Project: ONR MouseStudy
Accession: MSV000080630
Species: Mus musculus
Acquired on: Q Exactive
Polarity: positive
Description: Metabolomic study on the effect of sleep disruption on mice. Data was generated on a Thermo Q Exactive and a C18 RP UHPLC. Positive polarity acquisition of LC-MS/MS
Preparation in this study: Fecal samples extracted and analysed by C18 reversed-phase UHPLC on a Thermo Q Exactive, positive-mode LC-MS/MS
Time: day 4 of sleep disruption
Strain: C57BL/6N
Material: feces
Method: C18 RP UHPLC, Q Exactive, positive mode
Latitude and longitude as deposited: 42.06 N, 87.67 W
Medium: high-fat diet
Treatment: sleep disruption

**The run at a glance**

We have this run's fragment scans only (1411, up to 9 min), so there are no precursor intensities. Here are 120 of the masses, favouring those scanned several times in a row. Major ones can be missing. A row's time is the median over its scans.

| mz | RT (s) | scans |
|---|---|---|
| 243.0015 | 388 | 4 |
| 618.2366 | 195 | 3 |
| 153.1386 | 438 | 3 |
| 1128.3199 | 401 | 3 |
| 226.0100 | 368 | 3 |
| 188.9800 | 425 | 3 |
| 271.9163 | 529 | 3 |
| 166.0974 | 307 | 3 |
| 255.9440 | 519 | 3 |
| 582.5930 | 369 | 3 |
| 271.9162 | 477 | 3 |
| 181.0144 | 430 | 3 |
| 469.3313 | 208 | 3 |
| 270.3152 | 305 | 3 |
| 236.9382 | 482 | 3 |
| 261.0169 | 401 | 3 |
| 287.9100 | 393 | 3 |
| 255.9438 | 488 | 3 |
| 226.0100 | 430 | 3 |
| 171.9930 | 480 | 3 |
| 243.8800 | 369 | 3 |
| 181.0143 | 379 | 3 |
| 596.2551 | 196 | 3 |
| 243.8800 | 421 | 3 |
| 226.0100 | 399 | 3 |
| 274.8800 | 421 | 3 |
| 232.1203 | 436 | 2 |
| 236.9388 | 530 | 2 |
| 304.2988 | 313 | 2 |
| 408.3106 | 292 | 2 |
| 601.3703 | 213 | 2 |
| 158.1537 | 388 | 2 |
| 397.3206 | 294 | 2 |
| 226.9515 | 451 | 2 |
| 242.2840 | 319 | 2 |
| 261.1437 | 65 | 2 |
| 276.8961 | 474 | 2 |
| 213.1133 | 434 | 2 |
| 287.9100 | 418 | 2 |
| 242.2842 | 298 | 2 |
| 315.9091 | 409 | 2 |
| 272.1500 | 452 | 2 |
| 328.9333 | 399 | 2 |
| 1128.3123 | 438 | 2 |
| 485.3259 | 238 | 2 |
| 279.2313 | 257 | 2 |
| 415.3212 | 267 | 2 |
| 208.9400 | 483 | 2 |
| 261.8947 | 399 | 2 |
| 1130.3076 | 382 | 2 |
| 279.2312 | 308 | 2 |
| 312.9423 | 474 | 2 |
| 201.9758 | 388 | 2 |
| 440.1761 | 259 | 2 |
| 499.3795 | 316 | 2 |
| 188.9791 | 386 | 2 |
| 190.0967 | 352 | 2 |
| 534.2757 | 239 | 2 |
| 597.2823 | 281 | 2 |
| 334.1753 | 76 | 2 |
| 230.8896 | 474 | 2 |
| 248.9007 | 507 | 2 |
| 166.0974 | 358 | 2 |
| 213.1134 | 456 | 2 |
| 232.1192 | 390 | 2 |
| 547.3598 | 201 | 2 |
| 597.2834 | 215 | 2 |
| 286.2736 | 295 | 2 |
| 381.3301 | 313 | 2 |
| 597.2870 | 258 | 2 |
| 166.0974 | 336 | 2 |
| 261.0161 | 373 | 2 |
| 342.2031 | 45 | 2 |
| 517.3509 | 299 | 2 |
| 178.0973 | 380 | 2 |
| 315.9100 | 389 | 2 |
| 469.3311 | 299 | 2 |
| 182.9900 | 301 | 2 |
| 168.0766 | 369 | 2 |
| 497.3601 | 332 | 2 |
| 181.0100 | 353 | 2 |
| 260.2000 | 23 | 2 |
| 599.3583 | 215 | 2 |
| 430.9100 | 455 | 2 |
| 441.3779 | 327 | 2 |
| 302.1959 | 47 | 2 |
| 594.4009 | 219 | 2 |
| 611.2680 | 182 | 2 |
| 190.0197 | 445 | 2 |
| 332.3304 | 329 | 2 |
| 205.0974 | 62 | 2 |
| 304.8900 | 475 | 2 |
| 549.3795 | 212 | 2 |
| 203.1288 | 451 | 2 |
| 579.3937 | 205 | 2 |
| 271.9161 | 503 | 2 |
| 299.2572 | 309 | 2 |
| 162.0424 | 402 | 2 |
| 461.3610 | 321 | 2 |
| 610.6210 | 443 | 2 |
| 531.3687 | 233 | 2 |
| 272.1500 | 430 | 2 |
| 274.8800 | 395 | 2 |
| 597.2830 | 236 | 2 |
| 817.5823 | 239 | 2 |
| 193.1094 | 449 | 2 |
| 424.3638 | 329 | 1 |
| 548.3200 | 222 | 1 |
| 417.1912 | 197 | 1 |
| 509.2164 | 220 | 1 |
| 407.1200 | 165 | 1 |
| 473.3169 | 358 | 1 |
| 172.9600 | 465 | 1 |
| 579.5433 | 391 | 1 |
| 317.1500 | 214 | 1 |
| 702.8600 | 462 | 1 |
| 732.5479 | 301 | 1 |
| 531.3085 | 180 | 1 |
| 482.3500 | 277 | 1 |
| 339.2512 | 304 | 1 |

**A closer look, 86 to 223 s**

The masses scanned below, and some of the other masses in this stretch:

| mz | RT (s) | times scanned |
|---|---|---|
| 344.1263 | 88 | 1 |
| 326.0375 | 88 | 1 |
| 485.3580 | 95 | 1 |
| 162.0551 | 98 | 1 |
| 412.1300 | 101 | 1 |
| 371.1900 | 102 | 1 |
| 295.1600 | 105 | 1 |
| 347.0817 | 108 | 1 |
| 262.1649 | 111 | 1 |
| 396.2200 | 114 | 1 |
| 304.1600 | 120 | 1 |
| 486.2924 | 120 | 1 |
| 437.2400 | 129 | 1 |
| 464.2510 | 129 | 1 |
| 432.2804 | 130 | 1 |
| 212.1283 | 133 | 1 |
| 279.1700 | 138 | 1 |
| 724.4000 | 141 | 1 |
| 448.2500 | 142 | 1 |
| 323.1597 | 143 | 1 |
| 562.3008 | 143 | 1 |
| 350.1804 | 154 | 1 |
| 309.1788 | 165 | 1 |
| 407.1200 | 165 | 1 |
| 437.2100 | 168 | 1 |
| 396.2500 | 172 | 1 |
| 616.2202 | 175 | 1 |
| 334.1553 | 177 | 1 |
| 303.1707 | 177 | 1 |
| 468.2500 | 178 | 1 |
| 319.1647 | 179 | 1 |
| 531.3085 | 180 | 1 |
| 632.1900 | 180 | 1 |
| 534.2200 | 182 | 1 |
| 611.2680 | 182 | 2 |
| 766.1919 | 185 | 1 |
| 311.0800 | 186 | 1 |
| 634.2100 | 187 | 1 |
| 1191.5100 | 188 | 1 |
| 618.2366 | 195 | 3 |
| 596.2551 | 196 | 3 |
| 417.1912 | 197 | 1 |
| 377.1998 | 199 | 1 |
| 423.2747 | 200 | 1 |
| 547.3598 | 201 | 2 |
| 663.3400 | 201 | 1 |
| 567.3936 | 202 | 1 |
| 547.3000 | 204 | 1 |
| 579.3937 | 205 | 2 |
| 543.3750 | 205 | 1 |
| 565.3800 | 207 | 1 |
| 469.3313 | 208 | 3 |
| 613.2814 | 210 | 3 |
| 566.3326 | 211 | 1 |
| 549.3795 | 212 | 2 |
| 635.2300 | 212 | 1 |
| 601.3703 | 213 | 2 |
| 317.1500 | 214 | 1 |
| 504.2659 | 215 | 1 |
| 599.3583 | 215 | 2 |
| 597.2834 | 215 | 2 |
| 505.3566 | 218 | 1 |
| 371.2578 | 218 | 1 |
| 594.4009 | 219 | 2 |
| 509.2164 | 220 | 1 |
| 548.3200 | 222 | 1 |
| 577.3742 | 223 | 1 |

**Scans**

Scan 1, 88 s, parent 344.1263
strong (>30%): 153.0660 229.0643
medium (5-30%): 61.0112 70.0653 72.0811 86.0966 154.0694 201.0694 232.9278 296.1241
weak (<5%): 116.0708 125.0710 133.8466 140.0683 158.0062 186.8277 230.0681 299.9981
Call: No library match. Formula candidates: C14H22N3O5S+ 0.12. Neutral losses: CH4S to 296.1241. By mass alone: 86.0966 C5H12N+, 72.0811 C4H10N+, 70.0653 C4H8N+.

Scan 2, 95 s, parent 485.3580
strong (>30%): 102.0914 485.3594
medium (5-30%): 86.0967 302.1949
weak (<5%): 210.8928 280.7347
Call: Best ion formula, uncertain: C26H49N2O6+.
Fragment ions: 485.3594 = precursor; 302.1949 = C15H28NO5+; 102.0914 = C5H12NO+; 86.0967 = C5H12N+
Structure candidates for C26H48N2O6 [M+H]+, most likely first: 16% CC1(C)CC(OC(=O)CCC(=O)OC2CC(C)(C)N(CCO)C(C)(C)C2)CC(C)(C)N1CCO; 7% CC1(C)CC(C(CC(=O)O)(C(=O)O)C2CC(C)(C)N(CCO)C(C)(C)C2)CC(C)(C)N1CCO; 6% CC(O)N1C(C)(C)CC(OC(=O)CCC(=O)OC2CC(C)(C)N(C(C)O)C(C)(C)C2)CC1(C)C; 5% CCON1C(C)(C)CC(OC(=O)CCC(=O)OC2CC(C)(C)N(OCC)C(C)(C)C2)CC1(C)C; 3% CC(O)N1C(C)(C)CC(C(CC(=O)O)(C(=O)O)C2CC(C)(C)N(C(C)O)C(C)(C)C2)CC1(C)C; 63% not listed

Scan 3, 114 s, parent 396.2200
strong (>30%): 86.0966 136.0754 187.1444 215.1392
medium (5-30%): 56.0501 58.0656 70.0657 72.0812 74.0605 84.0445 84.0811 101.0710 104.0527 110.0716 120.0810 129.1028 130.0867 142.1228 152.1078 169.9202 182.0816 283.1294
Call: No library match. Formula: undetermined. By mass alone: 152.1078 C9H14NO+, 130.0867 C6H12NO2+, 129.1028 C6H13N2O+, 120.0810 C8H10N+, 101.0710 C4H9N2O+, 86.0966 C5H12N+, 84.0811 C5H10N+, 84.0445 C4H6NO+, 74.0605 C3H8NO+, 72.0812 C4H10N+, 70.0657 C4H8N+, 58.0656 C3H8N+, 56.0501 C3H6N+. Often a marker: 86.0966 (leucine or isoleucine immonium), 84.0811 (lysine or pipecolate immonium), 70.0657 (proline immonium); isomers are possible.

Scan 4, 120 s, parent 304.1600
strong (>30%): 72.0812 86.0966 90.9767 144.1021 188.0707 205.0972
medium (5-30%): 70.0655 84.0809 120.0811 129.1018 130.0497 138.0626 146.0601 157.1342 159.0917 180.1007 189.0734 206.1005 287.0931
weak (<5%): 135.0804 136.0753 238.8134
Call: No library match. Formula: undetermined. By mass alone: 159.0917 C10H11N2+, 86.0966 C5H12N+, 84.0809 C5H10N+, 72.0812 C4H10N+, 70.0655 C4H8N+. Often a marker: 86.0966 (leucine or isoleucine immonium); isomers are possible.

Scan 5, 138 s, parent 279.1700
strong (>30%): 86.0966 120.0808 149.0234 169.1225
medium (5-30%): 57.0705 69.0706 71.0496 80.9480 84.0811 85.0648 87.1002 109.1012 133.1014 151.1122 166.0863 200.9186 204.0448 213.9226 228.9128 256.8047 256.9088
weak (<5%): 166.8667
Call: Likely H-Leu-Phe-OH, CC(C)CC(N)C(=O)NC(Cc1ccccc1)C(=O)O or a close isomer (C15H22N2O3, [M+H]+).
Fragment ions: 169.1225 = C10H17O2+; 166.0863 = C9H12NO2+; 151.1122 = C10H15O+; 149.0234 = C8H5O3+; 133.1014 = C10H13+; 120.0808 = C8H10N+; 109.1012 = C8H13+; 86.0966 = C5H12N+; 85.0648 = C5H9O+; 84.0811 = C5H10N+; 71.0496 = C4H7O+; 69.0706 = C5H9+; 57.0705 = C4H9+
Structure candidates for C15H22N2O3 [M+H]+, most likely first: 26% H-Leu-Phe-OH, CC(C)CC(N)C(=O)NC(Cc1ccccc1)C(=O)O; 10% H-Ile-Phe, CCC(C)C(N)C(=O)NC(Cc1ccccc1)C(=O)O; 64% not listed

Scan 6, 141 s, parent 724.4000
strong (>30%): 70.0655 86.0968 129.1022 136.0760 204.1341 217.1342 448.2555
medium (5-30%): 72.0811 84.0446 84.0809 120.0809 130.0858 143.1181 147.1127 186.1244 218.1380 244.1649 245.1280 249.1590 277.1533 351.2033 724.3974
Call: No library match. Formula: undetermined. By mass alone: 147.1127 C6H15N2O2+, 120.0809 C8H10N+, 86.0968 C5H12N+, 84.0809 C5H10N+, 84.0446 C4H6NO+, 72.0811 C4H10N+, 70.0655 C4H8N+. Often a marker: 86.0968 (leucine or isoleucine immonium), 84.0809 (lysine or pipecolate immonium), 70.0655 (proline immonium); isomers are possible.

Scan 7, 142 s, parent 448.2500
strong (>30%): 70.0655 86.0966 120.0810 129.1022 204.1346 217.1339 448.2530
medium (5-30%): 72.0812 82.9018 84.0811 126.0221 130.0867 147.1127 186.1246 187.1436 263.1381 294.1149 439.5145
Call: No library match. Formula: undetermined. By mass alone: 147.1127 C6H15N2O2+, 130.0867 C6H12NO2+, 120.0810 C8H10N+, 86.0966 C5H12N+, 84.0811 C5H10N+, 72.0812 C4H10N+, 70.0655 C4H8N+. Often a marker: 120.0810 (phenylalanine immonium), 86.0966 (leucine or isoleucine immonium), 84.0811 (lysine or pipecolate immonium); isomers are possible.

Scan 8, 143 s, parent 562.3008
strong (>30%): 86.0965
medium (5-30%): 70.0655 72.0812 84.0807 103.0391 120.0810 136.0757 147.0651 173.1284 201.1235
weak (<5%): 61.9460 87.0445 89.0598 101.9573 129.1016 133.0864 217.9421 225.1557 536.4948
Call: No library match. Formula: undetermined. By mass alone: 120.0810 C8H10N+, 103.0391 C4H7O3+, 86.0965 C5H12N+, 84.0807 C5H10N+, 72.0812 C4H10N+, 70.0655 C4H8N+. Often a marker: 86.0965 (leucine or isoleucine immonium); isomers are possible.

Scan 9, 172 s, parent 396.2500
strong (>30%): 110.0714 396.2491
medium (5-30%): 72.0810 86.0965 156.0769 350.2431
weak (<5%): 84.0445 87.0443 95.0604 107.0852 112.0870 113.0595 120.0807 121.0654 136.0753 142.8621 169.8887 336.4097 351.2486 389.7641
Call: C20H34N3O5+; most likely C20H33N3O5 as [M+H]+. No structure assigned.
Fragment ions: 396.2491 = precursor; 350.2431 = C19H32N3O3+ (CH2O2 lost); 156.0769 = C6H10N3O2+; 136.0753 = C8H10NO+; 121.0654 = C8H9O+; 120.0807 = C8H10N+; 113.0595 = C6H9O2+; 112.0870 = C5H10N3+; 110.0714 = C5H8N3+; 107.0852 = C8H11+; 95.0604 = C5H7N2+; 87.0443 = C4H7O2+; 86.0965 = C5H12N+; 84.0445 = C4H6NO+; 72.0810 = C4H10N+
Structure candidates for C20H33N3O5 [M+H]+, most likely first: 15% O=C(O)CCCCCCCCCCCCC(=O)NC(Cc1cnc[nH]1)C(=O)O (in silico); 3% CCCCCCCCCCOC(=O)CCC(=O)NC(Cc1cnc[nH]1)C(=O)O (in silico); 82% not listed

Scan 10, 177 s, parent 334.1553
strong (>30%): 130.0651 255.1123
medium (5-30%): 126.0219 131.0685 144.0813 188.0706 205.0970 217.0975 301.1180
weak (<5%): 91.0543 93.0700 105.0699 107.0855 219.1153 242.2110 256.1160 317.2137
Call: [M+H]+ of C20H19N3O2; best candidate, uncertain: O=C(O)C(Cc1c[nH]c2ccccc12)NCc1c[nH]c2ccccc12. Class: Indoles and derivatives.
Fragment ions: 255.1123 = C15H15N2O2+ (C5H5N lost); 217.0975 = C12H13N2O2+; 205.0970 = C11H13N2O2+; 188.0706 = C11H10NO2+; 144.0813 = C10H10N+; 130.0651 = C9H8N+
Structure candidates for C20H19N3O2 [M+H]+, most likely first: 63% O=C(O)C(Cc1c[nH]c2ccccc12)NCc1c[nH]c2ccccc12; 37% not listed

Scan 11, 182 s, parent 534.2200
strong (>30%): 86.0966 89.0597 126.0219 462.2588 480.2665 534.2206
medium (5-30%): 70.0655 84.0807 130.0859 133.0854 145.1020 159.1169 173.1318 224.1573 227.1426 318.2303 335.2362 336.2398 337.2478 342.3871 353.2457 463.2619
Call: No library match. Formula: undetermined. By mass alone: 159.1169 C12H15+, 145.1020 C11H13+, 89.0597 C4H9O2+, 86.0966 C5H12N+, 84.0807 C5H10N+, 70.0655 C4H8N+. Often a marker: 89.0597 (polyethylene glycol unit), 86.0966 (leucine or isoleucine immonium), 70.0655 (proline immonium); isomers are possible.

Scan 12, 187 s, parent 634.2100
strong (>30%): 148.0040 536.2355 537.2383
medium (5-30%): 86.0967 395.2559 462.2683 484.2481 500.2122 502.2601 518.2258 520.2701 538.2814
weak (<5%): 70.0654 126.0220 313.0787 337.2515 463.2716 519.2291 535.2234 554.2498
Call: Tentatively 3-Sulfocholyltaurine, CC(CCC(=O)NCCS(=O)(=O)O)C1CCC2C3C(O)CC4CC(OS(=O)(=O)O)CCC4(C)C3CC(O)C12C or a related isomer (C26H45NO10S2, [M+K]+). Another ion of the same compound would help confirm this.
Fragment ions: 538.2814 = C26H45KNO8+ (O2S2 lost); 536.2355 = C24H42NO8S2+ (C2H3KO2 lost); 518.2258 = C24H40NO7S2+; 502.2601 = C23H45KNO6S+; 500.2122 = C24H38NO6S2+; 484.2481 = C23H43KNO5S+; 395.2559 = C21H40KO4+; 86.0967 = C5H12N+

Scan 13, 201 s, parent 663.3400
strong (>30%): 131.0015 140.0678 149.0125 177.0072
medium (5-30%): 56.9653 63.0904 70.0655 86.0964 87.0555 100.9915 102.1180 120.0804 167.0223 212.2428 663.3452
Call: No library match. Formula: undetermined. By mass alone: 120.0804 C8H10N+, 87.0555 C3H7N2O+, 86.0964 C5H12N+, 70.0655 C4H8N+. Often a marker: 86.0964 (leucine or isoleucine immonium); isomers are possible.

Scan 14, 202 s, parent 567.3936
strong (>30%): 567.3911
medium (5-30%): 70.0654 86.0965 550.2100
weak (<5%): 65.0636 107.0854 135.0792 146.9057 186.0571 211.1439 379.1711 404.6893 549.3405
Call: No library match. Formula: undetermined. By mass alone: 107.0854 C8H11+, 86.0965 C5H12N+, 70.0654 C4H8N+. Often a marker: 86.0965 (leucine or isoleucine immonium), 70.0654 (proline immonium); isomers are possible.

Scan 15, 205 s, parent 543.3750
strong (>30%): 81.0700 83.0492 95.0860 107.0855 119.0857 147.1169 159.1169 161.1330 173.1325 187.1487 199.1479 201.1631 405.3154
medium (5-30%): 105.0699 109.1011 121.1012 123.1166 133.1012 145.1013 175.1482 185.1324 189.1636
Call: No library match. Formula: undetermined. By mass alone: 173.1325 C13H17+, 161.1330 C12H17+, 159.1169 C12H15+, 147.1169 C11H15+, 145.1013 C11H13+, 133.1012 C10H13+, 123.1166 C9H15+, 121.1012 C9H13+, 119.0857 C9H11+, 109.1011 C8H13+, 107.0855 C8H11+, 105.0699 C8H9+, 95.0860 C7H11+, 81.0700 C6H9+.

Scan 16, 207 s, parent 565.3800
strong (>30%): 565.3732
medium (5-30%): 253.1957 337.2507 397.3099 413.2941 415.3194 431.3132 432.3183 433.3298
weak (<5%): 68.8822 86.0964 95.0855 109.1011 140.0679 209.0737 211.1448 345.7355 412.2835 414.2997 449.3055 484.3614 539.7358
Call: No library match. Formula: undetermined. By mass alone: 109.1011 C8H13+, 95.0855 C7H11+, 86.0964 C5H12N+. Often a marker: 86.0964 (leucine or isoleucine immonium); isomers are possible.

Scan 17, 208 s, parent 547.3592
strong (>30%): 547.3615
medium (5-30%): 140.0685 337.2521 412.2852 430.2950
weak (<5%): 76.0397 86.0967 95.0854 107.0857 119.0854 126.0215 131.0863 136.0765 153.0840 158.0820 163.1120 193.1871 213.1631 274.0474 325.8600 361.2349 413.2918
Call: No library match. Formula candidates: C27H51N2O9+ 0.23. By mass alone: 158.0820 C7H12NO3+, 136.0765 C8H10NO+, 131.0863 C10H11+, 119.0854 C9H11+, 107.0857 C8H11+, 95.0854 C7H11+, 86.0967 C5H12N+, 76.0397 C2H6NO2+.

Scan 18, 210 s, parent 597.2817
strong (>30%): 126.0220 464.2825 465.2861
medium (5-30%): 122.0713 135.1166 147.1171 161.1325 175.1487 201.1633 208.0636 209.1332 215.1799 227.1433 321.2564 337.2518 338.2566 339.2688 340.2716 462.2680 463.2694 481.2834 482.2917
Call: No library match. Formula: undetermined. By mass alone: 161.1325 C12H17+, 147.1171 C11H15+, 135.1166 C10H15+.

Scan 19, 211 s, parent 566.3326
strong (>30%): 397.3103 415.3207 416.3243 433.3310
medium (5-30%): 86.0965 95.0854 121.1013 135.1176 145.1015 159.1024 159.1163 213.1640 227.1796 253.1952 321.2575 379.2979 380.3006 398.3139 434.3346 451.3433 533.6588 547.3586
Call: Best ion formula, uncertain: C27H52NO9S+. This scan alone may not settle the call.

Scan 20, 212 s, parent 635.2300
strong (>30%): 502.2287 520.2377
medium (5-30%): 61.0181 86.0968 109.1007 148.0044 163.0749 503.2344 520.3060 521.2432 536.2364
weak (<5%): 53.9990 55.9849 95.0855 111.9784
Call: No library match. Formula: undetermined. By mass alone: 109.1007 C8H13+, 86.0968 C5H12N+.

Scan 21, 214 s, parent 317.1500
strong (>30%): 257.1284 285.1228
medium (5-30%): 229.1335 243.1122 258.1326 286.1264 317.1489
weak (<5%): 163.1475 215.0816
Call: C17H21N2O4+; most likely C17H20N2O4 as [M+H]+. No structure assigned.
Fragment ions: 317.1489 = precursor; 285.1228 = C16H17N2O3+ (CH4O lost); 257.1284 = C15H17N2O2+ (C2H4O2 lost); 243.1122 = C14H15N2O2+ (C3H6O2 lost); 229.1335 = C14H17N2O+ (C3H4O3 lost)

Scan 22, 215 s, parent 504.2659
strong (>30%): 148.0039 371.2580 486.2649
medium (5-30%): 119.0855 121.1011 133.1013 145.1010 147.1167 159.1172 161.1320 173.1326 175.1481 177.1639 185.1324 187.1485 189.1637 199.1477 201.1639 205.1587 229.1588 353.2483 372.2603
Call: Best ion formula, uncertain: C24H42NO8S+. This scan alone may not settle the call.
Fragment ions: 229.1588 = C16H21O+; 205.1587 = C14H21O+; 201.1639 = C15H21+; 199.1477 = C15H19+; 189.1637 = C14H21+; 187.1485 = C14H19+; 185.1324 = C14H17+; 177.1639 = C13H21+; 175.1481 = C13H19+; 173.1326 = C13H17+; 161.1320 = C12H17+; 159.1172 = C12H15+; 147.1167 = C11H15+; 145.1010 = C11H13+; 133.1013 = C10H13+; 121.1011 = C9H13+; 119.0855 = C9H11+

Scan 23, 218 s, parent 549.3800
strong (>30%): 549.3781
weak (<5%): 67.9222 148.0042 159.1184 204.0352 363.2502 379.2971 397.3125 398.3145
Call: Best ion formula, uncertain: C32H53O7+. This scan alone may not settle the call.

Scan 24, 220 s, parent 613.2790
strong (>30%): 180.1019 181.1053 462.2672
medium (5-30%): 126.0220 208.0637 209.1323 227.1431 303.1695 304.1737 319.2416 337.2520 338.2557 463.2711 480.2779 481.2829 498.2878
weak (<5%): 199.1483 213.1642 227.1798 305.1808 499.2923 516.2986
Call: Tentatively 3-Sulfocholyltaurine, CC(CCC(=O)NCCS(=O)(=O)O)C1CCC2C3C(O)CC4CC(OS(=O)(=O)O)CCC4(C)C3CC(O)C12C or a related isomer (C26H45NO10S2, [M+NH4]+).
Fragment ions: 480.2779 = C22H42NO10+; 462.2672 = C22H40NO9+; 303.1695 = C17H23N2O3+; 227.1798 = C17H23+; 227.1431 = C16H19O+; 208.0637 = C7H14NO4S+; 180.1019 = C10H14NO2+; 126.0220 = C2H8NO3S+
Structure candidates for C26H45NO10S2 [M+NH4]+, most likely first: 13% 3-Sulfocholyltaurine, CC(CCC(=O)NCCS(=O)(=O)O)C1CCC2C3C(O)CC4CC(OS(=O)(=O)O)CCC4(C)C3CC(O)C12C; 6% CC(CCC(=O)NCCS(=O)(=O)O)C1CCC2C3C(OS(=O)(=O)O)CC4CC(O)CCC4(C)C3CC(O)C12C; 4% CC(CCC(=O)NCCS(=O)(=O)O)C1CCC2C3C(OS(=O)(=O)O)C(O)C4CC(O)CCC4(C)C3CCC12C; 77% not listed

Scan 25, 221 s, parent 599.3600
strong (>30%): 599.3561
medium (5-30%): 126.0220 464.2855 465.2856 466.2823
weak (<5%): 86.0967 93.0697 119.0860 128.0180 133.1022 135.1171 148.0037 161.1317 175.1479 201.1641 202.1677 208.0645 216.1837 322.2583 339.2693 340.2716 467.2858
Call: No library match. Formula: undetermined. By mass alone: 135.1171 C10H15+, 119.0860 C9H11+, 93.0697 C7H9+, 86.0967 C5H12N+.

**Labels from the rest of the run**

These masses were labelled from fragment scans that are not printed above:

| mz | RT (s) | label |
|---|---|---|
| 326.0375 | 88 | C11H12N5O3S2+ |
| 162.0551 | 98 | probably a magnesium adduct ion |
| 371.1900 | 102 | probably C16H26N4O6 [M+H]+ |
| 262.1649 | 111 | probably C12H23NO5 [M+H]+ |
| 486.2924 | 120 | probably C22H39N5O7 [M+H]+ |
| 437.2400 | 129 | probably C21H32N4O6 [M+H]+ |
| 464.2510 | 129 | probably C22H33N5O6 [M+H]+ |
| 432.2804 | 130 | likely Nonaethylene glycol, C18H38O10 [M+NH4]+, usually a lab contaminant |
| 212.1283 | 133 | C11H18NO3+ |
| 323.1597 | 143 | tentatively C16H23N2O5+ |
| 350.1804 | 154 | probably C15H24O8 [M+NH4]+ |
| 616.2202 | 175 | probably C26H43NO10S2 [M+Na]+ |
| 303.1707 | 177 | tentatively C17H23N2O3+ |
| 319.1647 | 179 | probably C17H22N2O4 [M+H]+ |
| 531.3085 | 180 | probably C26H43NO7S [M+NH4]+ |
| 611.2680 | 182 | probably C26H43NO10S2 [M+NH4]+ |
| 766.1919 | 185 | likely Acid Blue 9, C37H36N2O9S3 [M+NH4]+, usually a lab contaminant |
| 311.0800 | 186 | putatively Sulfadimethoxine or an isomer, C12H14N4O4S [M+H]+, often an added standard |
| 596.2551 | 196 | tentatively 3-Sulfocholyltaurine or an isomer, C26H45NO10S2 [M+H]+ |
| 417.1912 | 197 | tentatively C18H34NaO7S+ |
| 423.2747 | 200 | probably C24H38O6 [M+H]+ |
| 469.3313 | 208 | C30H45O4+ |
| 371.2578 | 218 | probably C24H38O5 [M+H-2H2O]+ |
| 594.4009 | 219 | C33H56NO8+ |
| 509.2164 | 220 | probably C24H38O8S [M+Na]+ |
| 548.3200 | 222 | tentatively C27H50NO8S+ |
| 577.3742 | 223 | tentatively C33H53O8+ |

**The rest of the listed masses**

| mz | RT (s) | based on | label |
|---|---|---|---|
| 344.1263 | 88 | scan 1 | not assigned |
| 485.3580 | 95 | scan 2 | tentatively C26H49N2O6+ |
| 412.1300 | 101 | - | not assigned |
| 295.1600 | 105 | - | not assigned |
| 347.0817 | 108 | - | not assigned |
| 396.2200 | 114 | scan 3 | not assigned |
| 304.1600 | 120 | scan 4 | not assigned |
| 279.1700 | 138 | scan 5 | likely H-Leu-Phe-OH or an isomer, C15H22N2O3 [M+H]+ |
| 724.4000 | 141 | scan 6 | not assigned |
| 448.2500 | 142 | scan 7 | not assigned |
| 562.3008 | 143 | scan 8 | not assigned |
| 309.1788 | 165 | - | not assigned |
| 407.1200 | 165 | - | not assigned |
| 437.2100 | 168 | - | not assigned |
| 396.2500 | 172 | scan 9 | probably C20H33N3O5 [M+H]+ |
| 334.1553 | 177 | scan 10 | tentatively O=C(O)C(Cc1c[nH]c2ccccc12)NCc1c[nH]c2ccccc12, C20H19N3O2 [M+H]+ |
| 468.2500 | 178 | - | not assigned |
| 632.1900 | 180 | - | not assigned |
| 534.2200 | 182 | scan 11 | not assigned |
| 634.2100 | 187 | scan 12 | tentatively 3-Sulfocholyltaurine or an isomer, C26H45NO10S2 [M+K]+ |
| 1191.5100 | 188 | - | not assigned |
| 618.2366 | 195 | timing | probably [M+Na]+ of the molecule that gives 596.2551 (tentatively 3-Sulfocholyltaurine or an isomer) |
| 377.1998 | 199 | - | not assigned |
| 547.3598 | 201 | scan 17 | not assigned |
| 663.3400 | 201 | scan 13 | not assigned |
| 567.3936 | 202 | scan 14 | not assigned |
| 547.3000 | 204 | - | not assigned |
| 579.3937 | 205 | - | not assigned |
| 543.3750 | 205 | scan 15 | not assigned |
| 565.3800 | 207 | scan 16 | not assigned |
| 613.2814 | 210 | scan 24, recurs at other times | tentatively 3-Sulfocholyltaurine or an isomer, C26H45NO10S2 [M+NH4]+ (perhaps background, or a peak's tail) |
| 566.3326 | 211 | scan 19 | tentatively C27H52NO9S+ |
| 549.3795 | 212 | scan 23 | tentatively C32H53O7+ |
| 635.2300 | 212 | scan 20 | not assigned |
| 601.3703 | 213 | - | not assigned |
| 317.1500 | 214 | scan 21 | probably C17H20N2O4 [M+H]+ |
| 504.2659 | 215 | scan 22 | tentatively C24H42NO8S+ |
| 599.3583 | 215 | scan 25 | not assigned |
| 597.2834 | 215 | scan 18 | not assigned |
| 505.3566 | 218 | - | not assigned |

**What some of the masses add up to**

- At 196 s, 2 masses probably come from one molecule, tentatively 3-Sulfocholyltaurine or an isomer (C26H45NO10S2): 596.2551 [M+H]+ and 618.2366 [M+Na]+.